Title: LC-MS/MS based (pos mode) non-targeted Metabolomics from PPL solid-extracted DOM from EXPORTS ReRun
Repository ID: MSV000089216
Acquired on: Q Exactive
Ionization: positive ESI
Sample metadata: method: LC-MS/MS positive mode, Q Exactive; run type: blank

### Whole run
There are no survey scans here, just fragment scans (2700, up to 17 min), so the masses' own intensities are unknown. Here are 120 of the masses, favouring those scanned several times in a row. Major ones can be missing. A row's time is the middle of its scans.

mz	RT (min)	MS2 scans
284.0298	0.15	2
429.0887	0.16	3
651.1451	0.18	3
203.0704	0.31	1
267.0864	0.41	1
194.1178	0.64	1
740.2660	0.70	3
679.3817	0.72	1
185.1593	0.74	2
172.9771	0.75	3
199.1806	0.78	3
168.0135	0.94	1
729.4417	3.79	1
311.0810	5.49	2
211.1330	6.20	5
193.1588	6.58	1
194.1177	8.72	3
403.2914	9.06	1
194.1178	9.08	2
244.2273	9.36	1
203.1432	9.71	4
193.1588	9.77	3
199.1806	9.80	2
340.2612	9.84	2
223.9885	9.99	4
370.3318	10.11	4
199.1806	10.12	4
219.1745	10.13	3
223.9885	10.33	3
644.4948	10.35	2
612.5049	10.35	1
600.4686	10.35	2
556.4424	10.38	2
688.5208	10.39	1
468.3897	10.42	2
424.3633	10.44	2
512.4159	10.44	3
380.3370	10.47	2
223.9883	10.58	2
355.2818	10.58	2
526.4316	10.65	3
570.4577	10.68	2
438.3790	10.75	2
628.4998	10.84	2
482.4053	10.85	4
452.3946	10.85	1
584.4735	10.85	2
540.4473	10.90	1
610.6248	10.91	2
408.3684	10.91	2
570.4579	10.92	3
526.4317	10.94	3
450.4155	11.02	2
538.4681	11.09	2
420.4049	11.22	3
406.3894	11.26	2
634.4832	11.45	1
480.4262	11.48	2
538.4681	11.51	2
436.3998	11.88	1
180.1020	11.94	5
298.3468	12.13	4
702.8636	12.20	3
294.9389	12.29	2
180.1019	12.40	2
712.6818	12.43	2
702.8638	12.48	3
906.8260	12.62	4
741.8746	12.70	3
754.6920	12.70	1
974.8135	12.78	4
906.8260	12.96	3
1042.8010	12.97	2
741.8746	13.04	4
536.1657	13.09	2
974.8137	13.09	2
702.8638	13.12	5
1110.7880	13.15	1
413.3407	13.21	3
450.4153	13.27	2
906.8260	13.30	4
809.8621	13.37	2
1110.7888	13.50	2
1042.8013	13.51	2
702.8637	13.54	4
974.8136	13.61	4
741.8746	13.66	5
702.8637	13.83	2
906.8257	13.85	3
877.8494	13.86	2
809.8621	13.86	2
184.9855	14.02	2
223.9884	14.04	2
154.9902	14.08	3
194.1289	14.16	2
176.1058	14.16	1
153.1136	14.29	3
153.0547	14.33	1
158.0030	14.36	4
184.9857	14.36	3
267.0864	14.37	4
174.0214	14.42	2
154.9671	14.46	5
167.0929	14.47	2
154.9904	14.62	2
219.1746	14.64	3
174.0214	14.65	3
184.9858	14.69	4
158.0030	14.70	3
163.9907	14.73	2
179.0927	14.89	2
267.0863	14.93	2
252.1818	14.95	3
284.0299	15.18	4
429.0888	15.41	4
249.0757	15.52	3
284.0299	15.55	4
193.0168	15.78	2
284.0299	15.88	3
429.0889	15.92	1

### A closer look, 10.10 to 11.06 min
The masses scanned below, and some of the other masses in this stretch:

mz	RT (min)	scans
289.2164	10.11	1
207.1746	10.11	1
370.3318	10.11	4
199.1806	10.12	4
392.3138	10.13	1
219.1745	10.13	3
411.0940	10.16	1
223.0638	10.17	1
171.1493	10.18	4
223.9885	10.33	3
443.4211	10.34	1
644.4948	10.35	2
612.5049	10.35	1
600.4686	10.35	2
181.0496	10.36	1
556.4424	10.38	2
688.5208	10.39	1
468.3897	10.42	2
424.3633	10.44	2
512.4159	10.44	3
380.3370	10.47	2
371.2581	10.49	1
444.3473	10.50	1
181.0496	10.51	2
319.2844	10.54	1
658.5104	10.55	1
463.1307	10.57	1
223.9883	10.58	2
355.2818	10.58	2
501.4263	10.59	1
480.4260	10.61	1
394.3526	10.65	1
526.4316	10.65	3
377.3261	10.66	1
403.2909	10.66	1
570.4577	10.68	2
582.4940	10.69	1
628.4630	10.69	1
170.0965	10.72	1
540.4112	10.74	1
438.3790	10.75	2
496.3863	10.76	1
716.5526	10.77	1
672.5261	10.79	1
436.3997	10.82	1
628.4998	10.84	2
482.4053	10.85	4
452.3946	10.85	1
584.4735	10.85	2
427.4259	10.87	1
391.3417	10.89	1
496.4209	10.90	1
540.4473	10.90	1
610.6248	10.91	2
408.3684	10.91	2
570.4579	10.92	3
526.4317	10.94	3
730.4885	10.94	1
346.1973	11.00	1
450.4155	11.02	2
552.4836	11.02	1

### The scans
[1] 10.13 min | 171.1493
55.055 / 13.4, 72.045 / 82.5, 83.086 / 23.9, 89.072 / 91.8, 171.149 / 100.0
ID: C9H19N2O+; most likely C9H18N2O as [M+H]+. No structure assigned.
Peak formulas, by exact mass:
- 55.055 = C4H7+ (loss of C5H12N2O)
- 72.045 = C3H6NO+ (loss of C6H13N)
- 83.086 = C6H11+ (loss of C3H8N2O)
- 89.072 = C3H9N2O+ (loss of C6H10)
- 171.149 = C9H19N2O+ (precursor)
Ranked candidates for C9H18N2O [M+H]+:
- 3-Cyclohexyl-1,1-dimethylurea, CN(C)C(=O)NC1CCCCC1 (0.14)
- something else (0.86)

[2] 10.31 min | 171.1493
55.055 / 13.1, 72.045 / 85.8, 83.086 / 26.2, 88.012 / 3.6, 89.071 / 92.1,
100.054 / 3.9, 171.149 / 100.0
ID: C9H19N2O+; most likely C9H18N2O as [M+H]+. No structure assigned.
Peak formulas, by exact mass:
- 55.055 = C4H7+ (loss of C5H12N2O)
- 72.045 = C3H6NO+ (loss of C6H13N)
- 83.086 = C6H11+ (loss of C3H8N2O)
- 89.071 = C3H9N2O+ (loss of C6H10)
- 171.149 = C9H19N2O+ (precursor)
Ranked candidates for C9H18N2O [M+H]+:
- 3-Cyclohexyl-1,1-dimethylurea, CN(C)C(=O)NC1CCCCC1 (0.14)
- something else (0.86)

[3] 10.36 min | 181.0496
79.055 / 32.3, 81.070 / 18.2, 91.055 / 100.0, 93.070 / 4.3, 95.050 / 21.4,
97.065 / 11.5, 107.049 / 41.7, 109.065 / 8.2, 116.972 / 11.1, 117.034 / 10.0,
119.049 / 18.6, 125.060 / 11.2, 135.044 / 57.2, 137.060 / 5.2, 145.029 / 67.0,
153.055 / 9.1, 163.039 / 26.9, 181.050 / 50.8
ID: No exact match. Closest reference: Cantharidin, CC12C(=O)OC(=O)C1(C)C1CCC2O1 ([M+H]+ 197.0808), shifted by -16.0313 (-CH4). (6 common, 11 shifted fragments) Likely C9H8O4, observed as [M+H]+. The link is tentative.
Peak formulas, by exact mass:
- 79.055 = C6H7+ (loss of C3H2O4)
- 81.070 = C6H9+ (loss of C3O4)
- 91.055 = C7H7+ (loss of C2H2O4)
- 93.070 = C7H9+ (loss of C2O4)
- 95.050 = C6H7O+ (loss of C3H2O3)
- 107.049 = C7H7O+ (loss of C2H2O3)
- 109.065 = C7H9O+ (loss of C2O3)
- 117.034 = C8H5O+ (loss of CH2O2 + H2O)
- 125.060 = C7H9O2+ (loss of C2O2)
- 135.044 = C8H7O2+ (loss of CH2O2)
- 137.060 = C8H9O2+ (loss of CO2)
- 153.055 = C8H9O3+ (loss of CO)
- 163.039 = C9H7O3+ (loss of H2O)
- 181.050 = C9H9O4+ (precursor)

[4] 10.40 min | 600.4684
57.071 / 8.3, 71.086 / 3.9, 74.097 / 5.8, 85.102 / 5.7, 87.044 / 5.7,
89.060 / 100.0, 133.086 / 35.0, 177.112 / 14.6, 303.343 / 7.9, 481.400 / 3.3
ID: Ion formula C30H66NO10+; adduct and structure open. Likely class: Organooxygen compounds.
Peak formulas, by exact mass:
- 57.071 = C4H9+
- 85.102 = C6H13+
- 87.044 = C4H7O2+
- 89.060 = C4H9O2+
- 133.086 = C6H13O3+
- 177.112 = C8H17O4+

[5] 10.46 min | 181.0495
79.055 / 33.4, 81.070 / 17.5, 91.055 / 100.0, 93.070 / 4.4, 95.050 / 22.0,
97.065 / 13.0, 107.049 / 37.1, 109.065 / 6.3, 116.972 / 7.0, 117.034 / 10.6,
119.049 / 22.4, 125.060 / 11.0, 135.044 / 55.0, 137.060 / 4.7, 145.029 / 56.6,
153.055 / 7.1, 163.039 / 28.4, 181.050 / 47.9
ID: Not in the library, but it fragments like Cantharidin (CC12C(=O)OC(=O)C1(C)C1CCC2O1) offset by -16.0313 = -CH4. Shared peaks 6, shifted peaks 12. So [M+H]+ of C9H8O4. The link is tentative.
Peak formulas, by exact mass:
- 79.055 = C6H7+ (loss of C3H2O4)
- 81.070 = C6H9+ (loss of C3O4)
- 91.055 = C7H7+ (loss of C2H2O4)
- 93.070 = C7H9+ (loss of C2O4)
- 95.050 = C6H7O+ (loss of C3H2O3)
- 107.049 = C7H7O+ (loss of C2H2O3)
- 109.065 = C7H9O+ (loss of C2O3)
- 117.034 = C8H5O+ (loss of CH2O2 + H2O)
- 125.060 = C7H9O2+ (loss of C2O2)
- 135.044 = C8H7O2+ (loss of CH2O2)
- 137.060 = C8H9O2+ (loss of CO2)
- 153.055 = C8H9O3+ (loss of CO)
- 163.039 = C9H7O3+ (loss of H2O)
- 181.050 = C9H9O4+ (precursor)

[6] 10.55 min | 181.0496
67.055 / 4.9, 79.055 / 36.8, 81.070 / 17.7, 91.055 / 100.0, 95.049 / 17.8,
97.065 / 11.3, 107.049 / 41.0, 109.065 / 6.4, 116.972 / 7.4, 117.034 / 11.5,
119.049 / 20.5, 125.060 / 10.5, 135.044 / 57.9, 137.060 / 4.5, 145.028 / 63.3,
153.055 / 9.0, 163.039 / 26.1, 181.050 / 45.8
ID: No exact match. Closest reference: Cantharidin, CC12C(=O)OC(=O)C1(C)C1CCC2O1 ([M+H]+ 197.0808), shifted by -16.0313 (-CH4). 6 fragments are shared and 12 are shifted. Ion C9H9O4+, neutral C9H8O4. The link is tentative.
Peak formulas, by exact mass:
- 67.055 = C5H7+ (loss of C4H2O4)
- 79.055 = C6H7+ (loss of C3H2O4)
- 81.070 = C6H9+ (loss of C3O4)
- 91.055 = C7H7+ (loss of C2H2O4)
- 95.049 = C6H7O+ (loss of C3H2O3)
- 107.049 = C7H7O+ (loss of C2H2O3)
- 109.065 = C7H9O+ (loss of C2O3)
- 117.034 = C8H5O+ (loss of CH2O2 + H2O)
- 125.060 = C7H9O2+ (loss of C2O2)
- 135.044 = C8H7O2+ (loss of CH2O2)
- 137.060 = C8H9O2+ (loss of CO2)
- 153.055 = C8H9O3+ (loss of CO)
- 163.039 = C9H7O3+ (loss of H2O)
- 181.050 = C9H9O4+ (precursor)

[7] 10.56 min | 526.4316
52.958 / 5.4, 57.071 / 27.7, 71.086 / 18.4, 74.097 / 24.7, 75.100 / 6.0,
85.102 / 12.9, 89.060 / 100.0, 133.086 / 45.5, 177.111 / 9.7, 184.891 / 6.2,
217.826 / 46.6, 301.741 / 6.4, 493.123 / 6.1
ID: Ion formula C27H60NO8+; adduct and structure open. Likely class: Organooxygen compounds.
Peak formulas, by exact mass:
- 57.071 = C4H9+
- 71.086 = C5H11+
- 85.102 = C6H13+

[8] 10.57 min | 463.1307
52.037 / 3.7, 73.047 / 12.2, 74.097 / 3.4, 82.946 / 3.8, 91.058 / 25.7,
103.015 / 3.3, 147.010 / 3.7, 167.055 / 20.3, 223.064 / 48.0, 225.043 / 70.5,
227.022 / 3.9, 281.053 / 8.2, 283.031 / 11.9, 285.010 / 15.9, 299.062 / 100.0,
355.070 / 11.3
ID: Likely siloxane background ion.

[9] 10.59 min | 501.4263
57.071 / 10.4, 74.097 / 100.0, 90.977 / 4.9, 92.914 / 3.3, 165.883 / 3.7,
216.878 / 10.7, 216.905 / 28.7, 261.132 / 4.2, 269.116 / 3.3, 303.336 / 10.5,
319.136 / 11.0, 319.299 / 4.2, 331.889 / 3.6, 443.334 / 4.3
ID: Tentative formulas, best first: C28H57N2O5+ 0.24. Small ions: 74.097 C4H12N+, 57.071 C4H9+.

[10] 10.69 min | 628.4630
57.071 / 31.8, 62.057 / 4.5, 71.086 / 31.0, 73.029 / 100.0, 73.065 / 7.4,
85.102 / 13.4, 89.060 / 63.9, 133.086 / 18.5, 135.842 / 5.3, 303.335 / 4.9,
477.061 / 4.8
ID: C31H66NO11+; most likely C31H62O11 as [M+NH4]+. No structure assigned.
Peak formulas, by exact mass:
- 57.071 = C4H9+
- 71.086 = C5H11+
- 73.029 = C3H5O2+
- 73.065 = C4H9O+
- 85.102 = C6H13+
- 89.060 = C4H9O2+
- 133.086 = C6H13O3+

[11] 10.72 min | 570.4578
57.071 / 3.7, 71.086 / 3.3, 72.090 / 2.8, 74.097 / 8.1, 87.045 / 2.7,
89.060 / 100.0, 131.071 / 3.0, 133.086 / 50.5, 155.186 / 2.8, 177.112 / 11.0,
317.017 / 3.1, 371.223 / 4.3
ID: C29H64NO9+; most likely C29H60O9 as [M+NH4]+. No structure assigned. Likely class: Organooxygen compounds.
Peak formulas, by exact mass:
- 89.060 = C4H9O2+
- 133.086 = C6H13O3+
- 177.112 = C8H17O4+
Ranked candidates for C29H60O9 [M+NH4]+:
- CCCCCCCCCCCC(C)OCCOCCOCCOCCOCCOCCOCCOCCO (0.26)
- CCCCCCCCCCCCCOCCOCCOCCOCCOCCOCCOCCOCCO (0.14)
- CCCCCCCCCCC(CC)OCCOCCOCCOCCOCCOCCOCCOCCO (in silico) (0.04)
- CCCCCCC(CCCCCC)OCCOCCOCCOCCOCCOCCOCCOCCO (in silico) (0.03)
- something else (0.53)

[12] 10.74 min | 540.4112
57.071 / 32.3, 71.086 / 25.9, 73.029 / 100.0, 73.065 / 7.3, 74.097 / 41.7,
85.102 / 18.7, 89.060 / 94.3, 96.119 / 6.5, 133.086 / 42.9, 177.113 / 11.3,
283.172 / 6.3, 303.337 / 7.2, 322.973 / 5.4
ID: Ion formula C27H58NO9+; adduct and structure open. Likely class: Carboxylic acids and derivatives.
Peak formulas, by exact mass:
- 57.071 = C4H9+
- 71.086 = C5H11+
- 73.029 = C3H5O2+
- 73.065 = C4H9O+
- 85.102 = C6H13+
- 89.060 = C4H9O2+
- 133.086 = C6H13O3+
- 177.113 = C8H17O4+

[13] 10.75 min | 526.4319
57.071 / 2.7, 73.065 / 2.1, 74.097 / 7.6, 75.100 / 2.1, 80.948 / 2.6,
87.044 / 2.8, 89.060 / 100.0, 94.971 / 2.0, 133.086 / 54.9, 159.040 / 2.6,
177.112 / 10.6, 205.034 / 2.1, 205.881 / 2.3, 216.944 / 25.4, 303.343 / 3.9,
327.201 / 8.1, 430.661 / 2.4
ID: C27H60NO8+; most likely C27H56O8 as [M+NH4]+. No structure assigned.
Ranked candidates for C27H56O8 [M+NH4]+:
- CCCCCCCCCCCCCOCCOCCOCCOCCOCCOCCOCCO (0.19)
- CCCCCCCCCCCC(C)OCCOCCOCCOCCOCCOCCOCCO (in silico) (0.10)
- something else (0.71)

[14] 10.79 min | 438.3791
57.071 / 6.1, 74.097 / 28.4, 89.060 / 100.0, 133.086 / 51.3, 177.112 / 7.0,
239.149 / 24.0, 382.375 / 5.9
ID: Ion formula C23H52NO6+; adduct and structure open. Likely class: Organooxygen compounds.
Peak formulas, by exact mass:
- 57.071 = C4H9+
- 239.149 = C10H23O6+ (loss of C13H29N)

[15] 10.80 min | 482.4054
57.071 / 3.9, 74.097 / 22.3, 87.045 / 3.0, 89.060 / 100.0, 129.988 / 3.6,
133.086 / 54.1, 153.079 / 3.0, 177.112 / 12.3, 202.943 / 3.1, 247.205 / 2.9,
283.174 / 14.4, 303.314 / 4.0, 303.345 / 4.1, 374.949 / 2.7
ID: Ion formula C25H56NO7+; adduct and structure open. Likely class: Organooxygen compounds.

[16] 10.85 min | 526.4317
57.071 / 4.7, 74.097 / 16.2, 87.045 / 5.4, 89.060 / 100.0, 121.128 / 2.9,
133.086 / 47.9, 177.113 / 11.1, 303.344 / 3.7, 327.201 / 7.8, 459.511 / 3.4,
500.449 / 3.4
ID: C27H60NO8+; most likely C27H56O8 as [M+NH4]+. No structure assigned. Likely class: Organooxygen compounds.
Peak formulas, by exact mass:
- 57.071 = C4H9+
- 87.045 = C4H7O2+
- 327.201 = C14H31O8+ (loss of C13H29N)
Ranked candidates for C27H56O8 [M+NH4]+:
- CCCCCCCCCCCCCOCCOCCOCCOCCOCCOCCOCCO (0.19)
- CCCCCCCCCCCC(C)OCCOCCOCCOCCOCCOCCOCCO (in silico) (0.10)
- something else (0.71)

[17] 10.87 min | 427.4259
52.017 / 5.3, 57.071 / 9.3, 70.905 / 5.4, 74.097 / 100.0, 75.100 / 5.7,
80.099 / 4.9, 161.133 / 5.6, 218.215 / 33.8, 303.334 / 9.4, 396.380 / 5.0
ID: Small ions: 161.133 C12H17+, 74.097 C4H12N+.

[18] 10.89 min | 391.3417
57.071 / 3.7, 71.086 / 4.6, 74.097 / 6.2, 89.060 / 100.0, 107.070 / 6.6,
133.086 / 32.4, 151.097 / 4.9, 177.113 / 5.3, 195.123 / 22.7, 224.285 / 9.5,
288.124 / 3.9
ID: Likely 2-[2-[2-(2-tetradecoxyethoxy)ethoxy]ethoxy]ethanol, CCCCCCCCCCCCCCOCCOCCOCCOCCO or a close isomer (C22H46O5, [M+H]+). Likely class: Organooxygen compounds.
Peak formulas, by exact mass:
- 71.086 = C5H11+
- 107.070 = C4H11O3+
- 151.097 = C6H15O4+
- 195.123 = C8H19O5+ (loss of C14H28)

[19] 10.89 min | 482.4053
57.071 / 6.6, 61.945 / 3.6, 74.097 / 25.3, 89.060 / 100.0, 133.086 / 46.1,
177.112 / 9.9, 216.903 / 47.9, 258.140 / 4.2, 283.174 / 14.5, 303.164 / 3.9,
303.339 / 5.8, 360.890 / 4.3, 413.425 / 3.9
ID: Ion formula C25H56NO7+; adduct and structure open.
Peak formulas, by exact mass:
- 57.071 = C4H9+

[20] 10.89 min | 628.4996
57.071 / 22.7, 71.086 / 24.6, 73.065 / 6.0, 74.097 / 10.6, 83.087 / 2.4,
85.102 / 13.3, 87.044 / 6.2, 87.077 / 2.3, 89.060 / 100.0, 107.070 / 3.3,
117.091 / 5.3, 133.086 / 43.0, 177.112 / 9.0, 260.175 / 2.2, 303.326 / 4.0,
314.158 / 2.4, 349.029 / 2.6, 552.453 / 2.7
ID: Ion formula C32H70NO10+; adduct and structure open. Likely class: Organooxygen compounds.
Peak formulas, by exact mass:
- 57.071 = C4H9+
- 71.086 = C5H11+
- 73.065 = C4H9O+
- 85.102 = C6H13+
- 87.044 = C4H7O2+
- 89.060 = C4H9O2+
- 117.091 = C6H13O2+
- 133.086 = C6H13O3+
- 177.112 = C8H17O4+

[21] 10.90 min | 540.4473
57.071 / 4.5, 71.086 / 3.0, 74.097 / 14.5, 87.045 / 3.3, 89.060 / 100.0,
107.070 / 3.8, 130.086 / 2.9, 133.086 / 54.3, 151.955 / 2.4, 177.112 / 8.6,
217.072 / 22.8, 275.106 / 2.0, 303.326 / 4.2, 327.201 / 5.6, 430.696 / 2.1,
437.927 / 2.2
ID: Tentatively CCCCCCCCCCCCCCOCCOCCOCCOCCOCCOCCOCCO or a related isomer (C28H58O8, [M+NH4]+).
Peak formulas, by exact mass:
- 57.071 = C4H9+

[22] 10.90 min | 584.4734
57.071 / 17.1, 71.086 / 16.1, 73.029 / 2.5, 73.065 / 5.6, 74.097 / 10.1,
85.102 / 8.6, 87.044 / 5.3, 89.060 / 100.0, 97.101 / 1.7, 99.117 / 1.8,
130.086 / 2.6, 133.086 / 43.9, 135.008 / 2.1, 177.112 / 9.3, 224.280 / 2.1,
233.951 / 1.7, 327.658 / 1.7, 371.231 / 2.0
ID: Tentatively CCCCCCCCCCCCCCOCCOCCOCCOCCOCCOCCOCCOCCO or a related isomer (C30H62O9, [M+NH4]+). Likely class: Organooxygen compounds.
Peak formulas, by exact mass:
- 57.071 = C4H9+
- 71.086 = C5H11+
- 73.065 = C4H9O+
- 85.102 = C6H13+
- 87.044 = C4H7O2+
- 89.060 = C4H9O2+
- 133.086 = C6H13O3+
- 177.112 = C8H17O4+

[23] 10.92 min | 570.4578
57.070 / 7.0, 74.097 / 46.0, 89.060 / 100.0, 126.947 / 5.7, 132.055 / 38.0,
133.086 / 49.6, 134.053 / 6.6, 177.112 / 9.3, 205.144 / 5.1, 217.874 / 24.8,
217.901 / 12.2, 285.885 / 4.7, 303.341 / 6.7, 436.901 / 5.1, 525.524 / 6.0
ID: Tentative composition C29H64NO9+. Likely class: Organooxygen compounds. A better scan would help confirm this.
Peak formulas, by exact mass:
- 57.070 = C4H9+
- 89.060 = C4H9O2+
- 133.086 = C6H13O3+
- 177.112 = C8H17O4+
- 205.144 = C10H21O4+

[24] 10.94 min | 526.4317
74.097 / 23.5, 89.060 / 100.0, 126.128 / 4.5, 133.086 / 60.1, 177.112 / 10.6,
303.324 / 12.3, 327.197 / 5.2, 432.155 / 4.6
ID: Tentative composition C27H60NO8+. Likely class: Organooxygen compounds.

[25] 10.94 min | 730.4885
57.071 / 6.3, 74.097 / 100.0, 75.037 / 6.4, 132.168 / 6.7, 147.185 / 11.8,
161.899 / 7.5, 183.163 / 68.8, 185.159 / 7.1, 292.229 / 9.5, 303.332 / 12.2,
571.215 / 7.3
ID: Tentative formulas, best first: C42H68NO9+ 0.33. Small ions: 74.097 C4H12N+.

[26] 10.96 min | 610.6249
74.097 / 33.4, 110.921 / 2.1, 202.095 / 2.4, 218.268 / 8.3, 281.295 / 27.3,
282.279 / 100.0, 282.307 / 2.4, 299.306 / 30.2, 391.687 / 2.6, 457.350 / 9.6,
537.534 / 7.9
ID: Tentative formulas, best first: C38H80N3O2+ 0.74. If right, neutral C38H79N3O2, [M+H]+. If C38H80N3O2+: fragments: 299.306 C18H39N2O+, 282.279 C18H36NO+, 281.295 C18H37N2+, 74.097 C4H12N+.

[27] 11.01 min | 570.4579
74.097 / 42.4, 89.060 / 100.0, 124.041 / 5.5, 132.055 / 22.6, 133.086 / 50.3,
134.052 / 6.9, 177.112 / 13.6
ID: Tentative composition C29H64NO9+. Likely class: Organooxygen compounds.
Peak formulas, by exact mass:
- 89.060 = C4H9O2+
- 133.086 = C6H13O3+
- 177.112 = C8H17O4+

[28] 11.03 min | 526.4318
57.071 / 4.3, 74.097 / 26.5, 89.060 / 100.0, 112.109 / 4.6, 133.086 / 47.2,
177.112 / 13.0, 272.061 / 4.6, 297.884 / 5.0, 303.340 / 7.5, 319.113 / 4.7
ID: Tentative composition C27H60NO8+.
Peak formulas, by exact mass:
- 57.071 = C4H9+

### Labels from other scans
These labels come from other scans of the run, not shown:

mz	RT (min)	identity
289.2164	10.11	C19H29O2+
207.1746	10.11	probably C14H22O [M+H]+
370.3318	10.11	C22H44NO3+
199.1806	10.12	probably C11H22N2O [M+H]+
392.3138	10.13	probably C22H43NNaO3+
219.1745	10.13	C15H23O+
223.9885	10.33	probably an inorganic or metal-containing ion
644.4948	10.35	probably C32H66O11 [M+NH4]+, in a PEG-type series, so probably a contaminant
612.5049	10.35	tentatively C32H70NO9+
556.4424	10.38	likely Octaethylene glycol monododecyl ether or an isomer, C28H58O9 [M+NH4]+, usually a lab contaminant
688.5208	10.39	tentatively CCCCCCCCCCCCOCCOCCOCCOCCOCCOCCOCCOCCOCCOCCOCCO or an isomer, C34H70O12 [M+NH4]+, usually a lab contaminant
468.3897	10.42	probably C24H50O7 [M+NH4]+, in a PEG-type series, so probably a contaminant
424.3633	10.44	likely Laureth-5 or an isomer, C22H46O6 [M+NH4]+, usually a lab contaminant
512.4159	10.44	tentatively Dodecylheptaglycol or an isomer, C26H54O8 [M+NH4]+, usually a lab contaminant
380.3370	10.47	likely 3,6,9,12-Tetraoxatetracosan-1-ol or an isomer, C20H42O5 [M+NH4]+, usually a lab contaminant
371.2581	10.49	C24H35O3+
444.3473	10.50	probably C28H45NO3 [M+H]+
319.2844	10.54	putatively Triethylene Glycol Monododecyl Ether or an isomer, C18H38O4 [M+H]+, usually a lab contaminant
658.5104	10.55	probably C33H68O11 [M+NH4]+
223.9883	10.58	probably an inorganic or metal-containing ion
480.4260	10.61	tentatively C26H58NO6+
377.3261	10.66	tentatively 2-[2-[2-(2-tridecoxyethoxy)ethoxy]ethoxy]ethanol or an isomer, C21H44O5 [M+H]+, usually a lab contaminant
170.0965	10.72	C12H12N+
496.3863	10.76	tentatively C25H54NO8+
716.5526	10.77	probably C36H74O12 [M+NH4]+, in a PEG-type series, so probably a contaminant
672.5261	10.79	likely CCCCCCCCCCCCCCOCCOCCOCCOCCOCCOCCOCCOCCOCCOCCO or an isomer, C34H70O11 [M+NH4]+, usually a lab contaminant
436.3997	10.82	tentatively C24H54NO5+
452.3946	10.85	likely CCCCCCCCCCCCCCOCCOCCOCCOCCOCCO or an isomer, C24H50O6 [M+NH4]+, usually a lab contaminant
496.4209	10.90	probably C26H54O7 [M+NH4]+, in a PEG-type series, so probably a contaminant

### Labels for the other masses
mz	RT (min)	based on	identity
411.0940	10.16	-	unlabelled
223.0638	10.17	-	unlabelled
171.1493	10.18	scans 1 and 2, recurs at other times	probably C9H18N2O [M+H]+ (perhaps background, or a peak's tail)
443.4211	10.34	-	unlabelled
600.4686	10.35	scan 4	C30H66NO10+, in a PEG-type series, so probably a contaminant
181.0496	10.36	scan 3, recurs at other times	probably C9H8O4 [M+H]+ (perhaps background, or a peak's tail)
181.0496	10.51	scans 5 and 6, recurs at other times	probably C9H8O4 [M+H]+ (perhaps background, or a peak's tail)
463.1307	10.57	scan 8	probably a siloxane background ion
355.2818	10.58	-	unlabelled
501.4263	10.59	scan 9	unlabelled
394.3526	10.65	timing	probably [M+NH4]+ of the molecule that gives 377.3261 (C21H44O5), usually a lab contaminant
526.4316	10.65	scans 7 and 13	probably C27H56O8 [M+NH4]+, in a PEG-type series, so probably a contaminant
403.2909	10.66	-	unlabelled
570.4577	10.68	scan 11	probably C29H60O9 [M+NH4]+, in a PEG-type series, so probably a contaminant
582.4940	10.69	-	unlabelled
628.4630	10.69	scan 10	probably C31H62O11 [M+NH4]+
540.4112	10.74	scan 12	C27H58NO9+
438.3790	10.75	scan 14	C23H52NO6+, in a PEG-type series, so probably a contaminant
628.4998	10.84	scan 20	C32H70NO10+, in a PEG-type series, so probably a contaminant
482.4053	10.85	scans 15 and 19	C25H56NO7+, in a PEG-type series, so probably a contaminant
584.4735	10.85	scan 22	tentatively CCCCCCCCCCCCCCOCCOCCOCCOCCOCCOCCOCCOCCO or an isomer, C30H62O9 [M+NH4]+, usually a lab contaminant
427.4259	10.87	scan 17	unlabelled
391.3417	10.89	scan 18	likely 2-[2-[2-(2-tetradecoxyethoxy)ethoxy]ethoxy]ethanol or an isomer, C22H46O5 [M+H]+, usually a lab contaminant
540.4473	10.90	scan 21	tentatively CCCCCCCCCCCCCCOCCOCCOCCOCCOCCOCCOCCO or an isomer, C28H58O8 [M+NH4]+, usually a lab contaminant
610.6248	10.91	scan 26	unlabelled
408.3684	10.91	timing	probably [M+NH4]+ of the molecule that gives 391.3417 (C22H46O5), usually a lab contaminant
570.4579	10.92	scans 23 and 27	tentatively C29H64NO9+, in a PEG-type series, so probably a contaminant
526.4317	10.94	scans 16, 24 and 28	probably C27H56O8 [M+NH4]+, in a PEG-type series, so probably a contaminant
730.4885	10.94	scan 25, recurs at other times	unlabelled (perhaps background, or a peak's tail)
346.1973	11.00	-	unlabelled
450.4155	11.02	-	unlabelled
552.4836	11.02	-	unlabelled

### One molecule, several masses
- At 10.66 min, 2 masses probably come from one molecule, tentatively 2-[2-[2-(2-tridecoxyethoxy)ethoxy]ethoxy]ethanol or an isomer (C21H44O5), usually a lab contaminant: 377.3261 [M+H]+ and 394.3526 [M+NH4]+.
- At 10.89 min, 2 masses probably come from one molecule, likely 2-[2-[2-(2-tetradecoxyethoxy)ethoxy]ethoxy]ethanol or an isomer (C22H46O5), usually a lab contaminant: 391.3417 [M+H]+ and 408.3684 [M+NH4]+.